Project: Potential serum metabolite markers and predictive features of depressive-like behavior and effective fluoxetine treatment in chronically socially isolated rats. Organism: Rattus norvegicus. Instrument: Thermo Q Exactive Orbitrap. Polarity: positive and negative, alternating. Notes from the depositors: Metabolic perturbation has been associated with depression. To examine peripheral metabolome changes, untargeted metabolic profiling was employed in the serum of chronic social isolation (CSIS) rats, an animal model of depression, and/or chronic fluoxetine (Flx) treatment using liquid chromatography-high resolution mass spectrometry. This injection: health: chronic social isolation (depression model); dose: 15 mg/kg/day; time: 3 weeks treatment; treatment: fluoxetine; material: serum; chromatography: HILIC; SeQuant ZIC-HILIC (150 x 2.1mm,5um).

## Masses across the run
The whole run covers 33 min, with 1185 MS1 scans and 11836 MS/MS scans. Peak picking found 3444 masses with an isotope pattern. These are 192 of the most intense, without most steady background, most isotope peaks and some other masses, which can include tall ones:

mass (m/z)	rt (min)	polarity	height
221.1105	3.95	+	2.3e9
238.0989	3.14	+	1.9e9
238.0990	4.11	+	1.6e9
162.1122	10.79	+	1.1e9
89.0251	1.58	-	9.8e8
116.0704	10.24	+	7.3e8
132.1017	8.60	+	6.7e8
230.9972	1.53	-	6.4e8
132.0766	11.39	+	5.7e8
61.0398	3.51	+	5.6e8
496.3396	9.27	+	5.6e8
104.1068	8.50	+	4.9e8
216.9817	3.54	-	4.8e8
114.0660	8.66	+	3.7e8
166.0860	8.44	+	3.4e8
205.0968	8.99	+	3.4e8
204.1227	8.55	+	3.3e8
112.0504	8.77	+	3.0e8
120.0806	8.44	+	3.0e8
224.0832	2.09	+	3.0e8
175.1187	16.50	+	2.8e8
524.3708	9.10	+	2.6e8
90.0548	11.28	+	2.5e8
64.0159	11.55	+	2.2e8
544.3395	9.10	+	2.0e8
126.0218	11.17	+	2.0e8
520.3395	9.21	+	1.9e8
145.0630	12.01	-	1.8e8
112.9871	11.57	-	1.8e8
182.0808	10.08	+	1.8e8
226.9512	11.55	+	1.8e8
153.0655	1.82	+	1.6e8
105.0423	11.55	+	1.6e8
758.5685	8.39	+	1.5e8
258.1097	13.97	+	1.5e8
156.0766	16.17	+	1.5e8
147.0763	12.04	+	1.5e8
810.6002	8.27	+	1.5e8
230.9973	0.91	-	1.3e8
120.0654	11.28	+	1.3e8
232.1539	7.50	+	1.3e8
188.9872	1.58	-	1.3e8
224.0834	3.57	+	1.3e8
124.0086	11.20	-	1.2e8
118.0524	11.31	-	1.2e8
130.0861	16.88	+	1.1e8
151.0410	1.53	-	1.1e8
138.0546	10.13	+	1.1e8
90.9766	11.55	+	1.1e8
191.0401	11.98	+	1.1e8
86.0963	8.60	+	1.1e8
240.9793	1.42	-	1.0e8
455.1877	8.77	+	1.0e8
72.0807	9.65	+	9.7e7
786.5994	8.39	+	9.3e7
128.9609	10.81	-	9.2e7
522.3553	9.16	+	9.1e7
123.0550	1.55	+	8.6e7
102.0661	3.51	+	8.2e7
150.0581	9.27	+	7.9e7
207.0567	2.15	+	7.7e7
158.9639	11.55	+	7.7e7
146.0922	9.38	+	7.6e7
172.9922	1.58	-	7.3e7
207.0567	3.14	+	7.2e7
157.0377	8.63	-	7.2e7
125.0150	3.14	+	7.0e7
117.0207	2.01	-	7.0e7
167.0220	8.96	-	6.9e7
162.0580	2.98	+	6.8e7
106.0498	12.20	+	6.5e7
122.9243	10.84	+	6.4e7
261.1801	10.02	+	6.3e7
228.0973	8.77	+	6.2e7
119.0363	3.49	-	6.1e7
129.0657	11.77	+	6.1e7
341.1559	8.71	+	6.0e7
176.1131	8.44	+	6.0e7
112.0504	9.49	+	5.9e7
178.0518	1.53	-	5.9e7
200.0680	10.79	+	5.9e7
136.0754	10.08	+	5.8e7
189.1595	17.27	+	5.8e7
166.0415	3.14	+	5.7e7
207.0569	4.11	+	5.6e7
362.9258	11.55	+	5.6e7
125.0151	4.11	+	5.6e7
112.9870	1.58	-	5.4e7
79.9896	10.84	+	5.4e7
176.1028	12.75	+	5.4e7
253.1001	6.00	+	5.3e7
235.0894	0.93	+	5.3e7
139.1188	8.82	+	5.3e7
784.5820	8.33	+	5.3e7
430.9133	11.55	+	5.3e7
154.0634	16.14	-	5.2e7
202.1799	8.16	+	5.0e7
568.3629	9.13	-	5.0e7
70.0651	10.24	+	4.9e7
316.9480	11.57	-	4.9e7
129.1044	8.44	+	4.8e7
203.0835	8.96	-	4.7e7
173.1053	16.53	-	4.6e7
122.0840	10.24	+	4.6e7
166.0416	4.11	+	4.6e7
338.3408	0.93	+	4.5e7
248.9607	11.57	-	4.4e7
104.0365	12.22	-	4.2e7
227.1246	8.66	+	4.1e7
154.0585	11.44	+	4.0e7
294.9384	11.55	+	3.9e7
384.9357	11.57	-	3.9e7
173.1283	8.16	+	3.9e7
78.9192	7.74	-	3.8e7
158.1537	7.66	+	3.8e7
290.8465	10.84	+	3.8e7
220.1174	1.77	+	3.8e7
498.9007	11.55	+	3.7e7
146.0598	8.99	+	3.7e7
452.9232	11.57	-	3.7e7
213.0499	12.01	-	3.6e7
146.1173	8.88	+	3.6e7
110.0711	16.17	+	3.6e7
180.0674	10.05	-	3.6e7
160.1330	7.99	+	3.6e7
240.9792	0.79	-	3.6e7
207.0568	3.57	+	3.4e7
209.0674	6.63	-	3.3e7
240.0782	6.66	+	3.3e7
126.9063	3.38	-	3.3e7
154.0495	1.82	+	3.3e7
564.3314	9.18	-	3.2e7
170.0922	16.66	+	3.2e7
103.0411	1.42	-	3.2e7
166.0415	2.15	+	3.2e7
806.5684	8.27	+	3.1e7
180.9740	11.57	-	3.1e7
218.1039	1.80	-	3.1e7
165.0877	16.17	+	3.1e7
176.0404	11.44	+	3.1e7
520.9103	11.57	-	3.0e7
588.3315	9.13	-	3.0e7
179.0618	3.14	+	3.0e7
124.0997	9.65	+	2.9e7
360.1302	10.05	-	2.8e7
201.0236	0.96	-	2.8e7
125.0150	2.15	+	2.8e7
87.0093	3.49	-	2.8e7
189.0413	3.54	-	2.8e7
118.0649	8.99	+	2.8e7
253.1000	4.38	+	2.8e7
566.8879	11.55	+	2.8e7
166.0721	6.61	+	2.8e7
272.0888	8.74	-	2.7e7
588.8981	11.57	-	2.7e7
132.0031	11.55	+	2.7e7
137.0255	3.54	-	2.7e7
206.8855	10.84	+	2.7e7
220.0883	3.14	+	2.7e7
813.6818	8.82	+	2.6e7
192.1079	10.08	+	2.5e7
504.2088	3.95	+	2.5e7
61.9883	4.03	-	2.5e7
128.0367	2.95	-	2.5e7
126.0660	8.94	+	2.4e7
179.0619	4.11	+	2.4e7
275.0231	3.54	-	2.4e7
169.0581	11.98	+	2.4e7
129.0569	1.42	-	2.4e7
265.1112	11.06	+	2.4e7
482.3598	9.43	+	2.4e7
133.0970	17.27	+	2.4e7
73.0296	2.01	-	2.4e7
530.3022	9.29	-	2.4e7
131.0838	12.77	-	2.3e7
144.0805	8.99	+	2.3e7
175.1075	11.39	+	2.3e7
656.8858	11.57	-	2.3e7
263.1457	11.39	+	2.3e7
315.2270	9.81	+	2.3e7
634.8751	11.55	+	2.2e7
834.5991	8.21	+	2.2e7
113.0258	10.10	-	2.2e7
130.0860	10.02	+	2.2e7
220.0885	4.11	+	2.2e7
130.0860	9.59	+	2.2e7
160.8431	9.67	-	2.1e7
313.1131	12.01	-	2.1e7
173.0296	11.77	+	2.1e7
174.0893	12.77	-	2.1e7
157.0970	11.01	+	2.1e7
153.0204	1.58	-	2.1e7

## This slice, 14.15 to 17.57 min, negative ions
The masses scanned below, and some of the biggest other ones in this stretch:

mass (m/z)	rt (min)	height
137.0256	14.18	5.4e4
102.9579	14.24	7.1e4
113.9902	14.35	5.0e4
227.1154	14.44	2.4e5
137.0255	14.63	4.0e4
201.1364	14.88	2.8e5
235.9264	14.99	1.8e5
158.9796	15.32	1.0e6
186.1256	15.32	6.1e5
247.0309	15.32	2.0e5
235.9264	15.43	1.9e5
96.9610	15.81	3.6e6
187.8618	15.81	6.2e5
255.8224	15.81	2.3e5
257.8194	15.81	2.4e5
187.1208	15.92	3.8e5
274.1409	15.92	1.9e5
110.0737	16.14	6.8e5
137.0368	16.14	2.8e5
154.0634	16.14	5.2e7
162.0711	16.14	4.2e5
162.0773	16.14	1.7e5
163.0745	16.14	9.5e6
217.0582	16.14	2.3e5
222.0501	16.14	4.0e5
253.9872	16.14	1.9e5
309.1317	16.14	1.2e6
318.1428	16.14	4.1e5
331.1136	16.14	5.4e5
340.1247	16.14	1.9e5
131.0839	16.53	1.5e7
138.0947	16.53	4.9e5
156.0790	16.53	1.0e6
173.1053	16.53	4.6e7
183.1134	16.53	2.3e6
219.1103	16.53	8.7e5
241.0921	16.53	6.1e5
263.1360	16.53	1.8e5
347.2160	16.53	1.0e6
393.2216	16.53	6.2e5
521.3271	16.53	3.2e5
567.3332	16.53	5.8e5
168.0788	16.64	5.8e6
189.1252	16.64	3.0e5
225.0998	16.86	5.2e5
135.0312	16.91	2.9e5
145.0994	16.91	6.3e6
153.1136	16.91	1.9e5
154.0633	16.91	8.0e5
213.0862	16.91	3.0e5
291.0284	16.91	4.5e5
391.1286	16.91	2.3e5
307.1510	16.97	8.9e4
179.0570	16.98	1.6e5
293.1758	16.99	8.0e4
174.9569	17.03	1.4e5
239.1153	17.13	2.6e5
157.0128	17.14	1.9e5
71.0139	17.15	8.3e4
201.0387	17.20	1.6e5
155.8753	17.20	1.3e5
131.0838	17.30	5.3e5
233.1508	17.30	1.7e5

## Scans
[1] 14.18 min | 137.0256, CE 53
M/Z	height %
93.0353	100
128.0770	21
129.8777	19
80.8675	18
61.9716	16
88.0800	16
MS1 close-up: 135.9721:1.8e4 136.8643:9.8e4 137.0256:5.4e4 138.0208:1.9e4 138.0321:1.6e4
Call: Losses from the precursor: CO2 to 93.0353. No formula scored well. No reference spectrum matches. The spectrum may be mixed.

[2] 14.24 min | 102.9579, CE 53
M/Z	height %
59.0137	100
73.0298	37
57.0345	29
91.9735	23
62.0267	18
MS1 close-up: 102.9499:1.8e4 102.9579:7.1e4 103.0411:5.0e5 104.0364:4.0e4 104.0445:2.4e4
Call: No formula scored well. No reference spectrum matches. The spectrum may be mixed.

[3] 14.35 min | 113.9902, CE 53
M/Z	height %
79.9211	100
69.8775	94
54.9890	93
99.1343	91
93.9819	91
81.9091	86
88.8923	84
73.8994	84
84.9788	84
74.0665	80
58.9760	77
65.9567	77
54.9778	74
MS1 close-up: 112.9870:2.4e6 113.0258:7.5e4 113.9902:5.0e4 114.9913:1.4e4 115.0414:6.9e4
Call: Reads as inorganic or metal-containing ion. (p = 0.65)

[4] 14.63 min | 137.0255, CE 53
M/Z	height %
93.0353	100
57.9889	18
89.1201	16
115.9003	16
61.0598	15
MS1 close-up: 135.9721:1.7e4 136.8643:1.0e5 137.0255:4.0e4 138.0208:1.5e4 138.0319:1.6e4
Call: Losses from the precursor: CO2 to 93.0353. No formula scored well. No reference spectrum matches. The spectrum may be mixed.

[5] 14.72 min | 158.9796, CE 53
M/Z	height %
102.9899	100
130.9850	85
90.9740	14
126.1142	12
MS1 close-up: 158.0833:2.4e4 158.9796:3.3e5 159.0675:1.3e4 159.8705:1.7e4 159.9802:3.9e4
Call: Reads as inorganic or metal-containing ion. This scan alone may not settle the call. (p = 0.78)

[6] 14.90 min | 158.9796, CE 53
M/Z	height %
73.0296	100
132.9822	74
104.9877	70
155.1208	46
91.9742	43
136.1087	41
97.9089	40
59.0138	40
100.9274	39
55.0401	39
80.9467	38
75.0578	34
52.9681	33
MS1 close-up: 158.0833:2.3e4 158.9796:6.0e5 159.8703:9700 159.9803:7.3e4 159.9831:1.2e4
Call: Reads as inorganic or metal-containing ion. This scan alone may not settle the call. (p = 0.78)

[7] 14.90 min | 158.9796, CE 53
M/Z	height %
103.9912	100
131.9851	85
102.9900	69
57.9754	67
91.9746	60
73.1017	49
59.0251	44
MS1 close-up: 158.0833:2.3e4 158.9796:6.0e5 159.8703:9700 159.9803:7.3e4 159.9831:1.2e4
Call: Reads as inorganic or metal-containing ion. (p = 0.80)

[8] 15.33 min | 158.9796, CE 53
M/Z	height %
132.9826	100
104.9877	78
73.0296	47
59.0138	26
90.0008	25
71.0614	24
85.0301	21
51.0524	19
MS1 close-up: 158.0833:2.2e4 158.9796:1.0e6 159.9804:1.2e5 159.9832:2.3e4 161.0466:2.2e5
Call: No formula scored well. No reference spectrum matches.

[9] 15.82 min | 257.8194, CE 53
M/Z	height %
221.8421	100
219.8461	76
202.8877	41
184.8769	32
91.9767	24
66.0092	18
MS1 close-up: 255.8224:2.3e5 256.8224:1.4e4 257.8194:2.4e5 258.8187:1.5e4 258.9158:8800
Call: Reads as inorganic or metal-containing ion. (p = 0.80)

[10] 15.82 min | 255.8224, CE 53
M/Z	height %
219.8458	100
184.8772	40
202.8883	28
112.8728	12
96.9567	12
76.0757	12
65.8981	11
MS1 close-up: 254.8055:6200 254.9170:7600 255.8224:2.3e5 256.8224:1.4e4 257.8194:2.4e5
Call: Reads as inorganic or metal-containing ion. (p = 0.80)

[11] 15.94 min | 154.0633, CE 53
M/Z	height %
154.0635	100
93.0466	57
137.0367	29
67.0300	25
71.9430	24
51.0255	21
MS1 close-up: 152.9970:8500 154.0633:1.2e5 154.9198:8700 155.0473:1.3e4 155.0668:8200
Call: Composition C6H8N3O2-; not identified further. (p = 0.92). Class: Carboxylic acids and derivatives.
Peak formulas, by exact mass:
- 154.0635 = precursor
- 137.0367 = C6H5N2O2- (NH3 lost)
- 93.0466 = C5H5N2- (CH3NO2 lost)
- 67.0300 = C3H3N2- (C3H5NO2 lost)

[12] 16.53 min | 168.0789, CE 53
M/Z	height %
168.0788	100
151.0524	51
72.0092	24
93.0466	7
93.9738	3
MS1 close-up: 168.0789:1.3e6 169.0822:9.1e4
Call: Ion C7H10N3O2-, likely [M-H]- of C7H11N3O2; structure open. (p = 0.91).
Peak formulas, by exact mass:
- 168.0788 = precursor
- 151.0524 = C7H7N2O2- (NH3 lost)
- 93.0466 = C5H5N2- (C2H5NO2 lost)
- 72.0092 = C2H2NO2- (C5H8N2 lost)
Possible structures for C7H11N3O2 [M-H]- (probability):
- 3-methylhistidine, Cn1cncc1CC(N)C(=O)O, p=0.26
- 1-Methyl-L-histidine, Cn1cnc(CC(N)C(=O)O)c1, p=0.18
- not listed, p=0.56

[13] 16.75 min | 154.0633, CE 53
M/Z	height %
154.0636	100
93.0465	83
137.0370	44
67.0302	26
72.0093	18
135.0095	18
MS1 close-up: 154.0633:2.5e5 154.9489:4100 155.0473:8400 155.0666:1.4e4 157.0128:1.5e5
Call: Composition C6H8N3O2-; not identified further. (p = 0.92). Class: Carboxylic acids and derivatives.
Peak formulas, by exact mass:
- 154.0636 = precursor
- 137.0370 = C6H5N2O2- (NH3 lost)
- 93.0465 = C5H5N2- (CH3NO2 lost)
- 72.0093 = C2H2NO2- (C4H6N2 lost)
- 67.0302 = C3H3N2- (C3H5NO2 lost)

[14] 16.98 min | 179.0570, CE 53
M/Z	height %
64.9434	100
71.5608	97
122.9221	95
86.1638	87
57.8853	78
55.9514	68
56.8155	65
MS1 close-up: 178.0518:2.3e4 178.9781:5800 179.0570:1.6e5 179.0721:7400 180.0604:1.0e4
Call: Tentative composition C7H7N4O2-. This scan alone may not settle the call. Some main peaks are unassigned, so the spectrum may be mixed.

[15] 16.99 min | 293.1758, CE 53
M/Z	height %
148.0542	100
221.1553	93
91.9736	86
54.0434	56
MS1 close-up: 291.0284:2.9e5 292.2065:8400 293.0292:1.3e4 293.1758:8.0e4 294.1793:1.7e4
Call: Tentative composition C17H25O4-. (p = 0.88).
Peak formulas, by exact mass:
- 221.1553 = C14H21O2- (C3H4O2 lost)
- 148.0542 = C9H8O2-•

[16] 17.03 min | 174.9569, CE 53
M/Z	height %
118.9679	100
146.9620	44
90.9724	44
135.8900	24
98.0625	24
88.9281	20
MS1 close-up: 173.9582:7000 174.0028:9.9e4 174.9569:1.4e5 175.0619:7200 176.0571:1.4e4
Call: Reads as inorganic or metal-containing ion. This scan alone may not settle the call. (p = 0.78)

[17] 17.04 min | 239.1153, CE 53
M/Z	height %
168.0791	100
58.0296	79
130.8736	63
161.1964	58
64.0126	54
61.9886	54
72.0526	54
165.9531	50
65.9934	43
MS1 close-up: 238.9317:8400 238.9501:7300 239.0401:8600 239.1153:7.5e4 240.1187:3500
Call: Tentative composition C10H15N4O3-. Some main peaks are unassigned, so the spectrum may be mixed.

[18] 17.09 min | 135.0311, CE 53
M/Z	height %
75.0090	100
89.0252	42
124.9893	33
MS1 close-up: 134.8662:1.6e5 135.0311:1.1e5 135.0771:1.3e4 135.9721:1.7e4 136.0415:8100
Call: Tentative composition C5H3N4O-. The spectrum may be mixed.

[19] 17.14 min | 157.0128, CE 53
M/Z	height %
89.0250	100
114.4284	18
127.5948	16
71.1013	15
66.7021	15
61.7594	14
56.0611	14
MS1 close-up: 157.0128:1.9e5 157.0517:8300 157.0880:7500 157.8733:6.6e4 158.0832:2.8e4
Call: Tentative composition C5H2N4NaO-. Another ion of the same compound would help confirm this. Some main peaks are unassigned, so the spectrum may be mixed.

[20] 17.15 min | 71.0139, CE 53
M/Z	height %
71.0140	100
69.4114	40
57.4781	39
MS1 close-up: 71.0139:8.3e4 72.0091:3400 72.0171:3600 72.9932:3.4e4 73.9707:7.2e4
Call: Tentative composition C3H3O2-. Another ion of the same compound would help confirm this.

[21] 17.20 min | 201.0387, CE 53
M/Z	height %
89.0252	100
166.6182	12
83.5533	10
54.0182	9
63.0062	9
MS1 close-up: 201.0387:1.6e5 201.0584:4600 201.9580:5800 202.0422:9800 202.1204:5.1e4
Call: Tentative composition C7H6N4NaO2-. Another ion of the same compound would help confirm this. (p = 0.77)

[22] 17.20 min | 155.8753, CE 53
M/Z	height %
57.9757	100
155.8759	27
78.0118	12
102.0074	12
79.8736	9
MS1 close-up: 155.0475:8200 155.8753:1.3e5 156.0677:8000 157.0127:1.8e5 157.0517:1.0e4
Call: Reads as inorganic or metal-containing ion. (p = 0.65)

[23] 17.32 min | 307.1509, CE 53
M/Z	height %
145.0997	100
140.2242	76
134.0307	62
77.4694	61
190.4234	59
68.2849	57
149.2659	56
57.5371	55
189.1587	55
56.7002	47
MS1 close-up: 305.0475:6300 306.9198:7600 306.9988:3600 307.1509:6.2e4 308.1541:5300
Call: Tentative composition C12H23N2O7-. Some main peaks are unassigned, so the spectrum may be mixed.

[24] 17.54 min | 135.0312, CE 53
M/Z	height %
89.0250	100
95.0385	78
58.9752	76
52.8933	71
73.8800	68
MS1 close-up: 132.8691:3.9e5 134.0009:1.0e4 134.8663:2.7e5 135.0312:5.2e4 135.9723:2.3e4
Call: Tentative composition C5H3N4O-. The spectrum may be mixed.

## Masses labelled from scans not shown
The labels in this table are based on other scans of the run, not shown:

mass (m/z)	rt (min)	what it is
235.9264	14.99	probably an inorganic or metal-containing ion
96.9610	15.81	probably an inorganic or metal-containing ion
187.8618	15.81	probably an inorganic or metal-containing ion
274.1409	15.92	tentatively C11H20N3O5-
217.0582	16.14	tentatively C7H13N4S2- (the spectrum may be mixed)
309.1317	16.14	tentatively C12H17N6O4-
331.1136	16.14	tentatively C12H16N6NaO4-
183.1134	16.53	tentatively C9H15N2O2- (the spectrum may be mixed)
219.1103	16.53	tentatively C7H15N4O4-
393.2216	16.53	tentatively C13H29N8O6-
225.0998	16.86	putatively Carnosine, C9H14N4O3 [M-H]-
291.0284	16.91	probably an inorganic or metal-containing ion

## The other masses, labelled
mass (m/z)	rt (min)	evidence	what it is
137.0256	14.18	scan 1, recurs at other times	unlabelled (perhaps background, or a peak's tail)
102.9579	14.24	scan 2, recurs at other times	unlabelled (perhaps background, or a peak's tail)
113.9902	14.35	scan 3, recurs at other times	probably an inorganic or metal-containing ion (perhaps background, or a peak's tail)
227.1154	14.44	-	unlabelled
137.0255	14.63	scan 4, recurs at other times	unlabelled (perhaps background, or a peak's tail)
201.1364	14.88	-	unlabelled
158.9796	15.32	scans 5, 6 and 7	probably an inorganic or metal-containing ion
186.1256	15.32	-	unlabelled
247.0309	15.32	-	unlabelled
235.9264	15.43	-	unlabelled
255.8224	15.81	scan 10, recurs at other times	probably an inorganic or metal-containing ion (perhaps background, or a peak's tail)
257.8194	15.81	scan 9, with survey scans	probably an isotope peak of 255.8224
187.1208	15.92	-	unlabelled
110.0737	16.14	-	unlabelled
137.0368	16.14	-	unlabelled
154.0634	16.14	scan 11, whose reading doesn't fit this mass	unlabelled
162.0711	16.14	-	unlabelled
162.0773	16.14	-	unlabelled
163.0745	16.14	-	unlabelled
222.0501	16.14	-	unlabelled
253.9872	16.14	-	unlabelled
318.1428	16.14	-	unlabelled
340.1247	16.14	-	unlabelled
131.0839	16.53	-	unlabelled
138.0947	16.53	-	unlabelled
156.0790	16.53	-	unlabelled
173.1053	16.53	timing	probably [M-H]- of the molecule that gives 219.1103 (tentatively C6H14N4O2)
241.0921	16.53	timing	probably [M-H+HCOONa]- of the molecule that gives 219.1103 (tentatively C6H14N4O2)
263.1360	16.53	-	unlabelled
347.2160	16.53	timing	probably [2M-H]- of the molecule that gives 219.1103 (tentatively C6H14N4O2)
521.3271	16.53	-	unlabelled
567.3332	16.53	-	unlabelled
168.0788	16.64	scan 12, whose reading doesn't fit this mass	unlabelled
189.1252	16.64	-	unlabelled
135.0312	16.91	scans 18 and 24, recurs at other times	tentatively C5H3N4O- (the spectrum may be mixed) (perhaps background, or a peak's tail)
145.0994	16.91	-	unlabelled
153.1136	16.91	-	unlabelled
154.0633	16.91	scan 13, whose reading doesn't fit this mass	unlabelled
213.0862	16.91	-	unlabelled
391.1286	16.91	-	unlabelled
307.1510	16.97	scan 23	tentatively C12H23N2O7- (the spectrum may be mixed)
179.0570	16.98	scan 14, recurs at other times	tentatively C7H7N4O2- (the spectrum may be mixed) (perhaps background, or a peak's tail)
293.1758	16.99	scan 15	tentatively C17H25O4-
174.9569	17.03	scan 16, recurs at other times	probably an inorganic or metal-containing ion (perhaps background, or a peak's tail)
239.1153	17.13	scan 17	tentatively C10H15N4O3- (the spectrum may be mixed)
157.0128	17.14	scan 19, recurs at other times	tentatively C5H2N4NaO- (the spectrum may be mixed) (perhaps background, or a peak's tail)
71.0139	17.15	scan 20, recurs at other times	tentatively C3H3O2- (perhaps background, or a peak's tail)
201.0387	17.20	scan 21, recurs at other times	tentatively C7H6N4NaO2- (perhaps background, or a peak's tail)
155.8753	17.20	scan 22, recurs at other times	probably an inorganic or metal-containing ion (perhaps background, or a peak's tail)
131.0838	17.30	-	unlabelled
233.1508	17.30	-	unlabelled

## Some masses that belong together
- At 16.53 min, 4 masses probably come from one molecule, C6H14N4O2: 219.1103 [M+HCOO]-, 173.1053 [M-H]-, 241.0921 [M-H+HCOONa]- and 347.2160 [2M-H]-.